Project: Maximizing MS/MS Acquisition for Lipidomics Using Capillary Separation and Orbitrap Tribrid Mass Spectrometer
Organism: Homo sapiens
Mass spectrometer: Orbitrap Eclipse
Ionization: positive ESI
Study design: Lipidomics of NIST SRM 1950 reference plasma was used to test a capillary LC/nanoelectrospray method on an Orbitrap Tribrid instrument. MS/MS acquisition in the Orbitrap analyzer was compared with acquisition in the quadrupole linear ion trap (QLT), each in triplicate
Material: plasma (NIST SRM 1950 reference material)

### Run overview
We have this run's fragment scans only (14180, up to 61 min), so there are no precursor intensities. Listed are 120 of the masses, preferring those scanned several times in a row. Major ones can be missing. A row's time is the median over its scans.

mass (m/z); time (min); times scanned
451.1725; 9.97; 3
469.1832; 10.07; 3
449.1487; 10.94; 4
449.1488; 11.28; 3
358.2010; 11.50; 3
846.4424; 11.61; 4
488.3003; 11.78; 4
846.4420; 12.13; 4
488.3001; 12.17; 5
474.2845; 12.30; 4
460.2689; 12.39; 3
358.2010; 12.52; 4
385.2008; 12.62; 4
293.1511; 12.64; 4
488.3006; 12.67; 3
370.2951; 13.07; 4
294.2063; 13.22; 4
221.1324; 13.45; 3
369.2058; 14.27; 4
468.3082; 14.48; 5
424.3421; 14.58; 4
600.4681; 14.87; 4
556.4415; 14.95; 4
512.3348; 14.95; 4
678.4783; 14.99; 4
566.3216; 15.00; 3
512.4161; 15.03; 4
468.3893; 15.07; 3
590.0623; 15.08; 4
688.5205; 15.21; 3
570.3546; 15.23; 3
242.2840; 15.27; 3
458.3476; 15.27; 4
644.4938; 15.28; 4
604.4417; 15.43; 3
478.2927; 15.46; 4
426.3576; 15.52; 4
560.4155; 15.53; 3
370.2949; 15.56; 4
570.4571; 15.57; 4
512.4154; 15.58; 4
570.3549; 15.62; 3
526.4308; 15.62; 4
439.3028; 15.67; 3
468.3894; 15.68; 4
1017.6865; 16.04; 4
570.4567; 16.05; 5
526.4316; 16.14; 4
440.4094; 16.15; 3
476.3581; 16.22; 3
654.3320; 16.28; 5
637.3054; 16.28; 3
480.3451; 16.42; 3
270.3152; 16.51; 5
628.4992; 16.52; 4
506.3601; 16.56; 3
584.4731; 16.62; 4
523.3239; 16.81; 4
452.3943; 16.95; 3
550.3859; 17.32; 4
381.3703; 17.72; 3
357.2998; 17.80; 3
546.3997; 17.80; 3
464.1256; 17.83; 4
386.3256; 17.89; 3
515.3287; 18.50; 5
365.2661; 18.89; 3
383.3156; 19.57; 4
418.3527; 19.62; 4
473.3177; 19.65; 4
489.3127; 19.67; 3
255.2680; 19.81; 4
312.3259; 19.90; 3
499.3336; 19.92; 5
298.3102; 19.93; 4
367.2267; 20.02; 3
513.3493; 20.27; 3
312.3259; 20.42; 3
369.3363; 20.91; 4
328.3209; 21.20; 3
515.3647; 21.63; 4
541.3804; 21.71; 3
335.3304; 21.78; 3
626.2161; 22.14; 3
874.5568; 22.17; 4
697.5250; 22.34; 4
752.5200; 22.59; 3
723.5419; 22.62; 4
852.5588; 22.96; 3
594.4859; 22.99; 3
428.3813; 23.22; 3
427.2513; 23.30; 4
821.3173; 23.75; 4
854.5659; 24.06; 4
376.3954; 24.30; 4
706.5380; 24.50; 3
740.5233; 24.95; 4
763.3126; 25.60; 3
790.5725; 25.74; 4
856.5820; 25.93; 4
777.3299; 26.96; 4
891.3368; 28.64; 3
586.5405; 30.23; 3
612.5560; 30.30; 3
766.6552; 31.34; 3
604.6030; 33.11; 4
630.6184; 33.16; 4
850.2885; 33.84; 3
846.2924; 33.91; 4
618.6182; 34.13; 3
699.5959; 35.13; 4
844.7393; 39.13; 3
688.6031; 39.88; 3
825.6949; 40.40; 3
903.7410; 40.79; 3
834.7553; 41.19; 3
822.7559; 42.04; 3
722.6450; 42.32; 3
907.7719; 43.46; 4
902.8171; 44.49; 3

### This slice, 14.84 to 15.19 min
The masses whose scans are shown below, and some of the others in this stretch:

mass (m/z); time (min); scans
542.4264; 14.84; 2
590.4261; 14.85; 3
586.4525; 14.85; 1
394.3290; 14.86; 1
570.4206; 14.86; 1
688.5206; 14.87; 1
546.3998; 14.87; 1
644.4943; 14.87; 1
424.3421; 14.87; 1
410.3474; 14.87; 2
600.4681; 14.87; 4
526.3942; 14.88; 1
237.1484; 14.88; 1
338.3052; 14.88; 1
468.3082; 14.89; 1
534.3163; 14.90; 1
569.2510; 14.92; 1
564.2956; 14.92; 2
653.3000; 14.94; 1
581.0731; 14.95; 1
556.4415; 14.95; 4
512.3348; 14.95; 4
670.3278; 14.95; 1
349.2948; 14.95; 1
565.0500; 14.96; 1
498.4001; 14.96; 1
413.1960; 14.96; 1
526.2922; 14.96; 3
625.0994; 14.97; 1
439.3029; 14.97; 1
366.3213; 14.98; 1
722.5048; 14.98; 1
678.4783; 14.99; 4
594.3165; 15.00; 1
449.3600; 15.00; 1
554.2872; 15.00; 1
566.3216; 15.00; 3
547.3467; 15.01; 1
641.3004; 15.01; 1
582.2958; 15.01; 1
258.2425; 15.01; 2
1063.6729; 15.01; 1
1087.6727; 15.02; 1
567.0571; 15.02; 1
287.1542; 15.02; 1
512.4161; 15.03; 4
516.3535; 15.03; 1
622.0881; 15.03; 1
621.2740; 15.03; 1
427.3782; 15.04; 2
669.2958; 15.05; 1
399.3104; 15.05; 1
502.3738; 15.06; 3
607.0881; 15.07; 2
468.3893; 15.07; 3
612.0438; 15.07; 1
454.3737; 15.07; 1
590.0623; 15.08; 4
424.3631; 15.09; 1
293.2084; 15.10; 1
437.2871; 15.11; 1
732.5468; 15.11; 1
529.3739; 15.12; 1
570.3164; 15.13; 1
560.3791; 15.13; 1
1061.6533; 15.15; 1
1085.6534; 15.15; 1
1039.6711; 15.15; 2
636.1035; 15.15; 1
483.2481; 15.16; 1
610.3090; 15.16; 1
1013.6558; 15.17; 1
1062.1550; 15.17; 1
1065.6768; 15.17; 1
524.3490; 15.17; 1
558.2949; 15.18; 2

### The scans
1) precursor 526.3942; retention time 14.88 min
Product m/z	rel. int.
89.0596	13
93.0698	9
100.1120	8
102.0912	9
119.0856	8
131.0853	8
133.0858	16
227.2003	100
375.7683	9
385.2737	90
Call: Ion formula probably C26H56NO9+. This spectrum alone may not be enough to confirm it. Confidence 0.61.
Peaks:
  227.2003: C14H27O2+
  133.0858: C6H13O3+
  131.0853: C10H11+
  119.0856: C9H11+
  93.0698: C7H9+
  89.0596: C4H9O2+

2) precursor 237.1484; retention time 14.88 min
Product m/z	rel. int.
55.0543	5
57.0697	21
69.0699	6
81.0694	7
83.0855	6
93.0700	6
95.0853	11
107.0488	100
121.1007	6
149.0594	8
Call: Likely formula C14H20O3 ([M+H]+, ion C14H21O3+). Confidence 0.98.
Peaks:
  149.0594: C9H9O2+ (C5H12O lost)
  121.1007: C9H13+ (C5H8O3 lost)
  107.0488: C7H7O+ (C7H14O2 lost)
  95.0853: C7H11+ (C7H10O3 lost)
  93.0700: C7H9+ (C7H12O3 lost)
  83.0855: C6H11+ (C8H10O3 lost)
  81.0694: C6H9+ (C8H12O3 lost)
  69.0699: C5H9+ (C9H12O3 lost)
  57.0697: C4H9+ (C10H12O3 lost)
  55.0543: C4H7+ (C10H14O3 lost)

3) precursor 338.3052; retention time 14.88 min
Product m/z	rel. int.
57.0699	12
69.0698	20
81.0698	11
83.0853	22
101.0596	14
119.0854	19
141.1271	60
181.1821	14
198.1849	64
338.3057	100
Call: Ion formula C21H40NO2+; adduct and structure open. Confidence 0.94.
Peaks:
  338.3057: C21H40NO2+ precursor
  198.1849: C12H24NO+ (C9H16O lost)
  141.1271: C9H17O+ (C12H23NO lost)
  119.0854: C9H11+
  101.0596: C5H9O2+
  83.0853: C6H11+
  81.0698: C6H9+
  69.0698: C5H9+
  57.0699: C4H9+

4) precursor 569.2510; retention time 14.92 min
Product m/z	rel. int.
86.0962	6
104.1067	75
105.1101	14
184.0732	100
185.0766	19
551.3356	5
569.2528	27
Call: Fragments with one fitting formula: 104.1067 C5H14NO+, 86.0962 C5H12N+. Possible markers: 104.1067 (choline). No confident formula. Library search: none.

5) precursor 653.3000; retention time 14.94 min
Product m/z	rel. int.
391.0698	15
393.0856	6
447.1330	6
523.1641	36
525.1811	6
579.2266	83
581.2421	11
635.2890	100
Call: Precursor loses H2O to 635.2890. Tentative formulas, best first: C34H45N4O7S+, score 0.19. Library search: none.

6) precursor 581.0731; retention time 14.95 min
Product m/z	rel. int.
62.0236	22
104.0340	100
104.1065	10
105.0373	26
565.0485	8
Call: Fragments with one fitting formula: 104.1065 C5H14NO+, 104.0340 C3H6NO3+. Tentative formulas, best first: C19H21N2O19+, score 0.17. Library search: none.

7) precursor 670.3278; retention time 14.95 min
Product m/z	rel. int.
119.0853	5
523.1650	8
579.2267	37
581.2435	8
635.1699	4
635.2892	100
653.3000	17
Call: Ion C28H49N5NaO12+; neutral C28H49N5O12, RDBE 7; structure open.
Peaks:
  653.3000: C28H46N4NaO12+ (NH3 lost)
  119.0853: C9H11+

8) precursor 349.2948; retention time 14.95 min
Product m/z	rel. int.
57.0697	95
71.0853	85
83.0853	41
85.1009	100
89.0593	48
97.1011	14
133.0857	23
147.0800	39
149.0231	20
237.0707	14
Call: Ion formula C19H41O5+; adduct and structure open. This ion alone may not settle the call. Confidence 0.96.
Peaks:
  97.1011: C7H13+
  85.1009: C6H13+
  83.0853: C6H11+
  71.0853: C5H11+
  57.0697: C4H9+

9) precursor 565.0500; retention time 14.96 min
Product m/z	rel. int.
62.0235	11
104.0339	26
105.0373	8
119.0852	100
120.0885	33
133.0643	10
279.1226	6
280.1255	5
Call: Fragments with one fitting formula: 119.0852 C9H11+, 104.0339 C3H6NO3+. No confident formula. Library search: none.

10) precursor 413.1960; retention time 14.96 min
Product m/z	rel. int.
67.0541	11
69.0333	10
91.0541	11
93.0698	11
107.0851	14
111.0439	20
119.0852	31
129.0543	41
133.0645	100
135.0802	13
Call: Ion formula probably C24H29O6+. Confidence 0.66.
Peaks:
  135.0802: C9H11O+
  133.0645: C9H9O+
  129.0543: C6H9O3+
  119.0852: C9H11+
  111.0439: C6H7O2+
  107.0851: C8H11+
  93.0698: C7H9+
  91.0541: C7H7+
  69.0333: C4H5O+
  67.0541: C5H7+

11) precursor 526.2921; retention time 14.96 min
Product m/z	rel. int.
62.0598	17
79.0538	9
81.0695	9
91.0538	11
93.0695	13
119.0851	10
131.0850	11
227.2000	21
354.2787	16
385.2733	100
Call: lysophosphatidylethanolamine; LPE 22:6; C27H44NO7P; [M+H]+.
Peaks:
  385.2733: C25H37O3+ (C2H8NO4P lost)
  354.2787: C24H36NO+ (C3H9O6P lost)
  227.2000: C14H27O2+
  131.0850: C10H11+
  119.0851: C9H11+
  93.0695: C7H9+
  91.0538: C7H7+
  81.0695: C6H9+
  79.0538: C6H7+
  62.0598: C2H8NO+

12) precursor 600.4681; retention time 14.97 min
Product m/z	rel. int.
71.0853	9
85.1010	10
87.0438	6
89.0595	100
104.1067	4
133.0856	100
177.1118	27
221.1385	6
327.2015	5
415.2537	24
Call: Likely Polidocanol, CCCCCCCCCCCCOCCOCCOCCOCCOCCOCCOCCOCCOCCO or a close isomer (C30H62O10, [M+NH4]+). Confidence 0.71. Likely class: Organooxygen compounds.
Peaks:
  415.2537: C18H39O10+ (C12H27N lost)
  327.2015: C14H31O8+
  221.1385: C10H21O5+
  177.1118: C8H17O4+
  133.0856: C6H13O3+
  89.0595: C4H9O2+
  87.0438: C4H7O2+
  85.1010: C6H13+
  71.0853: C5H11+

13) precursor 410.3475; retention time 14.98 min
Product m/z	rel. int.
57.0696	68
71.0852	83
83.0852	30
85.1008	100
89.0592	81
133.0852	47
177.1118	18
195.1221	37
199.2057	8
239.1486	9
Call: Likely formula C21H44O6 ([M+NH4]+, ion C21H48NO6+). Confidence 0.98.
Peaks:
  239.1486: C10H23O6+ (C11H25N lost)
  199.2057: C13H27O+
  195.1221: C8H19O5+
  85.1008: C6H13+
  83.0852: C6H11+
  71.0852: C5H11+
  57.0696: C4H9+
Chance of each structure for C21H44O6 [M+NH4]+:
  0.09 CCCCCCCCCCOCC(C)OCCOCCOCCOCCO (in silico)
  0.05 CCCCCCCCCCOCCCOCCOCCOCCOCCO (in silico)
  0.86 not listed

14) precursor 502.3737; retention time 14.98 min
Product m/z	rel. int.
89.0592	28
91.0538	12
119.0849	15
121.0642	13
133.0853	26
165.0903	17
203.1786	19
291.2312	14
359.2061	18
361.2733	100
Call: Ion formula C27H52NO7+; adduct and structure open. Confidence 0.95.
Peaks:
  359.2061: C18H31O7+ (C9H21N lost)
  203.1786: C15H23+
  165.0903: C10H13O2+
  121.0642: C8H9O+
  119.0849: C9H11+
  91.0538: C7H7+

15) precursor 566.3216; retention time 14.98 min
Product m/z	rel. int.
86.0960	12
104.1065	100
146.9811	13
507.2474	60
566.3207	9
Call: A weak lead: LPC 20:4, C28H50NO7P, [M+Na]+. Confidence 0.54.
Peaks:
  566.3207: C28H50NNaO7P+ precursor
  507.2474: C25H41NaO7P+ (C3H9N lost)
  146.9811: C2H5NaO4P+
  104.1065: C5H14NO+
  86.0960: C5H12N+

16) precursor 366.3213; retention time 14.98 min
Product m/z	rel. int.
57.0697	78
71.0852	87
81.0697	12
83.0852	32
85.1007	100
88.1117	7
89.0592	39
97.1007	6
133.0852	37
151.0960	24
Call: Likely formula C19H40O5 ([M+NH4]+, ion C19H44NO5+). Confidence 0.98.
Peaks:
  151.0960: C6H15O4+
  97.1007: C7H13+
  85.1007: C6H13+
  83.0852: C6H11+
  81.0697: C6H9+
  71.0852: C5H11+
  57.0697: C4H9+
Chance of each structure for C19H40O5 [M+NH4]+:
  0.11 2-[2-[2-(2-undecoxyethoxy)ethoxy]ethoxy]ethanol, CCCCCCCCCCCOCCOCCOCCOCCO
  0.06 CCCCCCCCCCOCC(C)OCCOCCOCCO (in silico)
  0.05 2-[2-[2-[2-(3-methyldecoxy)ethoxy]ethoxy]ethoxy]ethanol, CCCCCCCC(C)CCOCCOCCOCCOCCO
  0.04 2-[2-[2-[2-(4-methyldecoxy)ethoxy]ethoxy]ethoxy]ethanol, CCCCCCC(C)CCCOCCOCCOCCOCCO
  0.74 not listed

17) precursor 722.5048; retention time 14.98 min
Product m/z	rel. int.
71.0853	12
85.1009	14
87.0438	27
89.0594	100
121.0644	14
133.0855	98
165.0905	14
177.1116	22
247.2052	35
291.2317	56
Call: [M+NH4]+ of C37H68O12; a weak lead is CCCCCCCCCc1ccc(OCCOCCOCCOCCOCCOCCOCCOCCOCCOCCOCCO)cc1 or something close to it. Confidence 0.52. Likely class: Phenol ethers.
Peaks:
  291.2317: C19H31O2+
  247.2052: C17H27O+
  177.1116: C8H17O4+
  165.0905: C10H13O2+
  133.0855: C6H13O3+
  121.0644: C8H9O+
  89.0594: C4H9O2+
  87.0438: C4H7O2+
  85.1009: C6H13+
  71.0853: C5H11+
Chance of each structure for C37H68O12 [M+NH4]+:
  0.37 CCCCCCCCCc1ccc(OCCOCCOCCOCCOCCOCCOCCOCCOCCOCCOCCO)cc1
  0.11 CCCCCCC(C)(C)c1ccc(OCCOCCOCCOCCOCCOCCOCCOCCOCCOCCOCCO)cc1
  0.06 CCC(C)CCC(CC)c1ccc(OCCOCCOCCOCCOCCOCCOCCOCCOCCOCCOCCO)cc1
  0.46 not listed

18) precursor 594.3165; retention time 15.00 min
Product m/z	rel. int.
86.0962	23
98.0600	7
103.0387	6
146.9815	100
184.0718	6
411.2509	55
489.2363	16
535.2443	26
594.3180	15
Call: Ion formula probably C29H50NNaO8P+.
Peaks:
  594.3180: C29H50NNaO8P+ precursor
  489.2363: C25H39NaO6P+ (C4H11NO2 lost)
  146.9815: C2H5NaO4P+
  103.0387: C4H7O3+
  98.0600: C5H8NO+
  86.0962: C5H12N+

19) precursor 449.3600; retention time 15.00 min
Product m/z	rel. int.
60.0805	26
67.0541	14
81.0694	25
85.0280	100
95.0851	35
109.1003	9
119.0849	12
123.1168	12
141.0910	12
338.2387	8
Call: Likely formula C26H50O4 ([M+Na]+, ion C26H50NaO4+). This ion alone may not settle the call. Confidence 0.89.
Peaks:
  141.0910: C8H13O2+
  123.1168: C9H15+
  119.0849: C9H11+
  109.1003: C8H13+
  95.0851: C7H11+
  85.0280: C4H5O2+
  81.0694: C6H9+
  67.0541: C5H7+

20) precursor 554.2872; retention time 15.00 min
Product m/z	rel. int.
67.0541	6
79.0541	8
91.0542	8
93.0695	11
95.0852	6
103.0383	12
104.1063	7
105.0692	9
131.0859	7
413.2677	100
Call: C28H45NO8P+ fits the precursor's mass; [M+H]+ of C28H44NO8P. Structure not assigned.
Peaks:
  413.2677: C26H37O4+ (C2H8NO4P lost)
  131.0859: C10H11+
  105.0692: C8H9+
  104.1063: C5H14NO+
  103.0383: C4H7O3+
  95.0852: C7H11+
  93.0695: C7H9+
  91.0542: C7H7+
  79.0541: C6H7+
  67.0541: C5H7+

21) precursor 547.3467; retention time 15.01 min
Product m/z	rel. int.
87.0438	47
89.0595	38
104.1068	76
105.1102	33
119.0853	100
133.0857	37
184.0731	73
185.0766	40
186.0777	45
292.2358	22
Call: Fragments with one fitting formula: 133.0857 C6H13O3+, 119.0853 C9H11+, 104.1068 C5H14NO+, 89.0595 C4H9O2+, 87.0438 C4H7O2+. Possible markers: 133.0857 (polyethylene glycol unit), 104.1068 (choline), 89.0595 (polyethylene glycol unit). No confident formula. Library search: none.

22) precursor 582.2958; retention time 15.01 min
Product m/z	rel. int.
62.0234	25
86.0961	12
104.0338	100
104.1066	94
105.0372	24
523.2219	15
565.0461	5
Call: Comes out with scan 15, and the two masses fit one molecule, C28H50NO7P, as [M+Na]+ there and [M+K]+ here. That would make the ion C28H50KNO7P+.
Peaks:
  523.2219: C25H41KO7P+ (C3H9N lost)
  104.1066: C5H14NO+
  104.0338: C3H6NO3+
  86.0961: C5H12N+
  62.0234: CH4NO2+

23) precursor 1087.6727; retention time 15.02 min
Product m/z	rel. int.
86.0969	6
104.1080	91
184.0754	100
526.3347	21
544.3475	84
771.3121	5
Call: Appears at about the same time as scan 15, and together they fit one molecule, C28H50NO7P, as [M+Na]+ there and [2M+H]+ here. So this ion is probably C56H101N2O14P2+.

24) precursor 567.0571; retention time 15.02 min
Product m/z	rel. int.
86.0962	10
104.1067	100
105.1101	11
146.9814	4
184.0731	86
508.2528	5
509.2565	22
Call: Fragments with one fitting formula: 104.1067 C5H14NO+, 86.0962 C5H12N+. Possible markers: 104.1067 (choline). No confident formula. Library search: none.

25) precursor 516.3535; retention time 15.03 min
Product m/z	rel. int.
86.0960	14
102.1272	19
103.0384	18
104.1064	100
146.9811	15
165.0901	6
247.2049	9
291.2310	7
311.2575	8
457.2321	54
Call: Ion formula probably C27H50NO8+. This spectrum alone may not be enough to confirm it. Confidence 0.80.
Peaks:
  311.2575: C19H35O3+
  291.2310: C19H31O2+
  247.2049: C17H27O+
  165.0901: C10H13O2+
  103.0384: C4H7O3+

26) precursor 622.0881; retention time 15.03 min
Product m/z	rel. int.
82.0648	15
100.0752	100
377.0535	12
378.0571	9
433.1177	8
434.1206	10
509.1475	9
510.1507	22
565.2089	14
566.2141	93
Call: Fragments with one fitting formula: 100.0752 C5H10NO+, 82.0648 C5H8N+. No confident formula. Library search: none.

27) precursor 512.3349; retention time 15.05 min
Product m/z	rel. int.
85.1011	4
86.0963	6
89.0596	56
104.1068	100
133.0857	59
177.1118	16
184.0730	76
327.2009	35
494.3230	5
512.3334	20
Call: A weak lead: LPC 16:0;O, C24H50NO8P, [M+H]+. Confidence 0.69.
Peaks:
  512.3334: C24H51NO8P+ precursor
  494.3230: C24H49NO7P+ (H2O lost)
  184.0730: C5H15NO4P+
  177.1118: C8H17O4+
  133.0857: C6H13O3+
  104.1068: C5H14NO+
  89.0596: C4H9O2+
  86.0963: C5H12N+
  85.1011: C6H13+

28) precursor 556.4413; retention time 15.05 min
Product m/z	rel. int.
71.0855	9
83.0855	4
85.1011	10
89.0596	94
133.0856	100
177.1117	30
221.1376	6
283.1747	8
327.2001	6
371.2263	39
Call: Likely formula C28H58O9 ([M+NH4]+, ion C28H62NO9+). Confidence 0.97. Likely class: Organooxygen compounds.
Peaks:
  371.2263: C16H35O9+ (C12H27N lost)
  327.2001: C14H31O8+
  283.1747: C12H27O7+
  221.1376: C10H21O5+
  177.1117: C8H17O4+
  133.0856: C6H13O3+
  89.0596: C4H9O2+
  85.1011: C6H13+
  83.0855: C6H11+
  71.0855: C5H11+
Chance of each structure for C28H58O9 [M+NH4]+:
  0.57 Octaethylene glycol monododecyl ether, CCCCCCCCCCCCOCCOCCOCCOCCOCCOCCOCCOCCO
  0.43 not listed

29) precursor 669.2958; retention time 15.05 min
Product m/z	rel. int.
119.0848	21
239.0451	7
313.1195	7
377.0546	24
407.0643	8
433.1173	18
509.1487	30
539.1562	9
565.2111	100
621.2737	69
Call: Fragments with one fitting formula: 119.0848 C9H11+. No confident formula. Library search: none.

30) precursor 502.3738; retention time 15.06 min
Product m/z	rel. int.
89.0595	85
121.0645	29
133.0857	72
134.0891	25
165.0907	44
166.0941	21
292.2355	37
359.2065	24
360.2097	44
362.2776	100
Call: Likely formula C27H48O7 ([M+NH4]+, ion C27H52NO7+). Confidence 0.95.
Peaks:
  359.2065: C18H31O7+ (C9H21N lost)
  165.0907: C10H13O2+
  121.0645: C8H9O+
Chance of each structure for C27H48O7 [M+NH4]+:
  0.08 CCCCCCC(C)(C)c1ccc(OCCOCCOCCOCCOCCOCCO)cc1
  0.06 CCCCCCCCCc1ccc(OCCOCCOCCOCCOCCOCCO)cc1
  0.86 not listed

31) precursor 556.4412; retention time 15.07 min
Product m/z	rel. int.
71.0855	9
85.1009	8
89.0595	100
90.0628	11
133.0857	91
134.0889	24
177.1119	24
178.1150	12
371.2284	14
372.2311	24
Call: Likely Octaethylene glycol monododecyl ether, CCCCCCCCCCCCOCCOCCOCCOCCOCCOCCOCCOCCO or a close isomer (C28H58O9, [M+NH4]+). Confidence 0.73.
Peaks:
  177.1119: C8H17O4+
  133.0857: C6H13O3+
  89.0595: C4H9O2+
  85.1009: C6H13+
  71.0855: C5H11+

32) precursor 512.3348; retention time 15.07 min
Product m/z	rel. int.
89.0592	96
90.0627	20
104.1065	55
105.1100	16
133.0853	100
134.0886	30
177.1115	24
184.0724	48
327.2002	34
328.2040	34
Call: A weak lead: LPC 16:0;O, C24H50NO8P, [M+H]+. Confidence 0.57.
Peaks:
  184.0724: C5H15NO4P+
  177.1115: C8H17O4+
  133.0853: C6H13O3+
  104.1065: C5H14NO+
  89.0592: C4H9O2+

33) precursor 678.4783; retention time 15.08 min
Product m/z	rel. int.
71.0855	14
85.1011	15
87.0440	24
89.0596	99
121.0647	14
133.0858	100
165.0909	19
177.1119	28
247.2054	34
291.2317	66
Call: [M+NH4]+ of C35H64O11; a weak lead is CCCCCCCCCc1ccc(OCCOCCOCCOCCOCCOCCOCCOCCOCCOCCO)cc1 or something close to it. Confidence 0.52. Likely class: Phenol ethers.
Peaks:
  291.2317: C19H31O2+
  247.2054: C17H27O+
  177.1119: C8H17O4+
  165.0909: C10H13O2+
  133.0858: C6H13O3+
  121.0647: C8H9O+
  89.0596: C4H9O2+
  87.0440: C4H7O2+
  85.1011: C6H13+
  71.0855: C5H11+
Chance of each structure for C35H64O11 [M+NH4]+:
  0.18 CCCCCCCCCc1ccc(OCCOCCOCCOCCOCCOCCOCCOCCOCCOCCO)cc1
  0.14 CCCCCCC(C)(C)c1ccc(OCCOCCOCCOCCOCCOCCOCCOCCOCCOCCO)cc1
  0.06 CC(C)CC(C)CC(C)c1ccc(OCCOCCOCCOCCOCCOCCOCCOCCOCCOCCO)cc1
  0.62 not listed

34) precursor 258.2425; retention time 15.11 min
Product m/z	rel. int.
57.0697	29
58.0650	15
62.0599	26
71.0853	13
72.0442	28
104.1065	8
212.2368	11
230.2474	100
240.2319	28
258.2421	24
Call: Likely formula C15H31NO2 ([M+H]+, ion C15H32NO2+). Confidence 0.92.
Peaks:
  258.2421: C15H32NO2+ precursor
  240.2319: C15H30NO+ (H2O lost)
  230.2474: C14H32NO+ (CO lost)
  212.2368: C14H30N+ (CH2O2 lost)
  104.1065: C5H14NO+ (C10H18O lost)
  72.0442: C3H6NO+ (C12H26O lost)
  71.0853: C5H11+ (C10H21NO2 lost)
  62.0599: C2H8NO+ (C13H24O lost)
  58.0650: C3H8N+
  57.0697: C4H9+
Chance of each structure for C15H31NO2 [M+H]+:
  0.20 CCCCCCCCCCCCN(C=O)CCO (in silico)
  0.80 not listed

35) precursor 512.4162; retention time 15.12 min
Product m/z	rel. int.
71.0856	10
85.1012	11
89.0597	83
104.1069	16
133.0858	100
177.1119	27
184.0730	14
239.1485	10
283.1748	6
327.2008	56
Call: Ion formula C26H58NO8+; adduct and structure open. Confidence 0.99.
Peaks:
  327.2008: C14H31O8+ (C12H27N lost)
  283.1748: C12H27O7+
  239.1485: C10H23O6+
  177.1119: C8H17O4+
  133.0858: C6H13O3+
  89.0597: C4H9O2+
  85.1012: C6H13+
  71.0856: C5H11+

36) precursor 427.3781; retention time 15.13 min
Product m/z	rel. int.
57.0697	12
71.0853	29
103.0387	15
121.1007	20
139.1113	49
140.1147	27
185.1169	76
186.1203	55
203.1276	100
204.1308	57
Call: Likely formula C26H50O4 ([M+H]+, ion C26H51O4+). Confidence 0.99. Likely class: Fatty Acyls.
Peaks:
  203.1276: C10H19O4+
  185.1169: C10H17O3+
  139.1113: C9H15O+
  121.1007: C9H13+
  103.0387: C4H7O3+
  71.0853: C5H11+
  57.0697: C4H9+
Chance of each structure for C26H50O4 [M+H]+:
  0.10 bis (2ethylhexyl) sebacate, CCCCC(CC)COC(=O)CCCCCCCCC(=O)OCC(CC)CCCC
  0.10 Dioctyl sebacate, CCCCCCCCOC(=O)CCCCCCCCC(=O)OCCCCCCCC
  0.03 bis(6-methylheptyl) decanedioate, CC(C)CCCCCOC(=O)CCCCCCCCC(=O)OCCCCCC(C)C
  0.77 not listed

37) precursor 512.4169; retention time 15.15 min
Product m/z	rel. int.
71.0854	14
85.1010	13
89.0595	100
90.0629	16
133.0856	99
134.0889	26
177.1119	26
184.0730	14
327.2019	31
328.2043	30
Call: Likely formula C26H54O8 ([M+NH4]+, ion C26H58NO8+). Confidence 0.91.
Peaks:
  177.1119: C8H17O4+
  133.0856: C6H13O3+
  89.0595: C4H9O2+
  85.1010: C6H13+
  71.0854: C5H11+

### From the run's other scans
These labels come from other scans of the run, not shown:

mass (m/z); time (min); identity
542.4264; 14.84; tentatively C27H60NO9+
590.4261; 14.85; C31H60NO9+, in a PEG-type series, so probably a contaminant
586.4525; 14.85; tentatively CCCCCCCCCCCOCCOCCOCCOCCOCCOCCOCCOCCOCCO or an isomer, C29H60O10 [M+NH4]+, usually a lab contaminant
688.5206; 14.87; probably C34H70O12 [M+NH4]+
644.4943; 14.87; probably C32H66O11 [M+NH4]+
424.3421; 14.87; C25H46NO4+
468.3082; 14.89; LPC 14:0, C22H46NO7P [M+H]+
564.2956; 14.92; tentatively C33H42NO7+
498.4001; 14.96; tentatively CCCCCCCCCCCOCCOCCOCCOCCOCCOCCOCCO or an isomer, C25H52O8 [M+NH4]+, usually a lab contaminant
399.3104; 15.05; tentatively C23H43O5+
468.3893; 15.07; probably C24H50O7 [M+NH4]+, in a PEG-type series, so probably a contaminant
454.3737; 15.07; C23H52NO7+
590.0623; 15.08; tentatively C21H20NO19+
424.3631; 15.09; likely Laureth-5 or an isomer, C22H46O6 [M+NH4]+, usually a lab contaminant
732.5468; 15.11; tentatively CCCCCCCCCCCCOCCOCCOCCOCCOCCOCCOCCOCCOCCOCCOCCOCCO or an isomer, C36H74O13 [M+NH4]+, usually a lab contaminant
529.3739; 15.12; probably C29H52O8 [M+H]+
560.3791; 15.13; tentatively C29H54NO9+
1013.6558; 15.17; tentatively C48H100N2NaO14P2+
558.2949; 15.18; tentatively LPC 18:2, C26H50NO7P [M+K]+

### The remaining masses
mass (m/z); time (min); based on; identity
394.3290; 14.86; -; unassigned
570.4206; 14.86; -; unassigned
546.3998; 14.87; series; likely a PEG-type polymer or detergent, one of a series 44.026 Da apart in neutral mass
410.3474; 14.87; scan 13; probably C21H44O6 [M+NH4]+
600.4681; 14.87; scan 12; likely Polidocanol or an isomer, C30H62O10 [M+NH4]+, usually a lab contaminant
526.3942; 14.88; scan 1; tentatively C26H56NO9+
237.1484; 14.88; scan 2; probably C14H20O3 [M+H]+
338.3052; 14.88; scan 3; C21H40NO2+
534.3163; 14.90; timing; probably [M+Na]+ of the molecule that gives 512.3348 (tentatively LPC 16:0;O)
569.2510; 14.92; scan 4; unassigned
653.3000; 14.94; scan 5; unassigned
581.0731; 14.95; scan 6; unassigned
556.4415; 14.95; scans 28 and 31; likely Octaethylene glycol monododecyl ether or an isomer, C28H58O9 [M+NH4]+, usually a lab contaminant
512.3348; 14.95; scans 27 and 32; tentatively LPC 16:0;O, C24H50NO8P [M+H]+
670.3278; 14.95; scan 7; C28H49N5NaO12+
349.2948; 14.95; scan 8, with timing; probably [M+H]+ of the molecule that gives 366.3213 (C19H40O5)
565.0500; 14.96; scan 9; unassigned
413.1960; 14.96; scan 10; tentatively C24H29O6+
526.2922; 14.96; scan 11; LPE 22:6, C27H44NO7P [M+H]+
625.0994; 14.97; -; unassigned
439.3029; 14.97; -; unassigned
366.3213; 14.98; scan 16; probably C19H40O5 [M+NH4]+
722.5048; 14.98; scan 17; tentatively CCCCCCCCCc1ccc(OCCOCCOCCOCCOCCOCCOCCOCCOCCOCCOCCO)cc1 or an isomer, C37H68O12 [M+NH4]+, usually a lab contaminant
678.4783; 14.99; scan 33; tentatively CCCCCCCCCc1ccc(OCCOCCOCCOCCOCCOCCOCCOCCOCCOCCO)cc1 or an isomer, C35H64O11 [M+NH4]+, usually a lab contaminant
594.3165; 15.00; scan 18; tentatively C29H50NNaO8P+
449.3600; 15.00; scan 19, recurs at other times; probably C26H50O4 [M+Na]+ (perhaps background, or a peak's tail)
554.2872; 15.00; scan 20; probably C28H44NO8P [M+H]+
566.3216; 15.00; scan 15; tentatively LPC 20:4, C28H50NO7P [M+Na]+
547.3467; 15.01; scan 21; unassigned
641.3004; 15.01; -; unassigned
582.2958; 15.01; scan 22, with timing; probably [M+K]+ of the molecule that gives 566.3216 (tentatively LPC 20:4)
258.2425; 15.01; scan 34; probably C15H31NO2 [M+H]+
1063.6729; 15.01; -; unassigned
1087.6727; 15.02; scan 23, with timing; probably [2M+H]+ of the molecule that gives 566.3216 (tentatively LPC 20:4)
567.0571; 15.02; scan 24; unassigned
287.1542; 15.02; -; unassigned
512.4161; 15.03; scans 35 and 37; probably C26H54O8 [M+NH4]+, in a PEG-type series, so probably a contaminant
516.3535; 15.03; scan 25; tentatively C27H50NO8+
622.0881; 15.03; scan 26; unassigned
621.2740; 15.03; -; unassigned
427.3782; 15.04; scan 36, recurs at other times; probably C26H50O4 [M+H]+ (perhaps background, or a peak's tail)
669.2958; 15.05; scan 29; unassigned
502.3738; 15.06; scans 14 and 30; probably C27H48O7 [M+NH4]+, in a PEG-type series, so probably a contaminant
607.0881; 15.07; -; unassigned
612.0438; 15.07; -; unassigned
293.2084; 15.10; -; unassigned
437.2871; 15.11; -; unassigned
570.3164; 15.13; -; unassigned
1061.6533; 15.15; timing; probably [2M+Na]+ of the molecule that gives 558.2949 (tentatively LPC 18:2)
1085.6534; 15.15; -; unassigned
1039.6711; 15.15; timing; probably [2M+H]+ of the molecule that gives 558.2949 (tentatively LPC 18:2)
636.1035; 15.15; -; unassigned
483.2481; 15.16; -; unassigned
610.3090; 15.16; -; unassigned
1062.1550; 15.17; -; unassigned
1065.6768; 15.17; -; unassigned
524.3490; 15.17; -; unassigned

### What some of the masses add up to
- At 14.95 min, 2 masses probably come from one molecule, tentatively LPC 16:0;O (C24H50NO8P): 512.3348 [M+H]+ and 534.3163 [M+Na]+.
- At 14.98 min, 2 masses probably come from one molecule, C19H40O5: 366.3213 [M+NH4]+ and 349.2948 [M+H]+.
- At 15.00 min, 3 masses probably come from one molecule, tentatively LPC 20:4 (C28H50NO7P): 566.3216 [M+Na]+, 582.2958 [M+K]+ and 1087.6727 [2M+H]+.
- At 15.18 min, 3 masses probably come from one molecule, tentatively LPC 18:2 (C26H50NO7P): 558.2949 [M+K]+, 1039.6711 [2M+H]+ and 1061.6533 [2M+Na]+.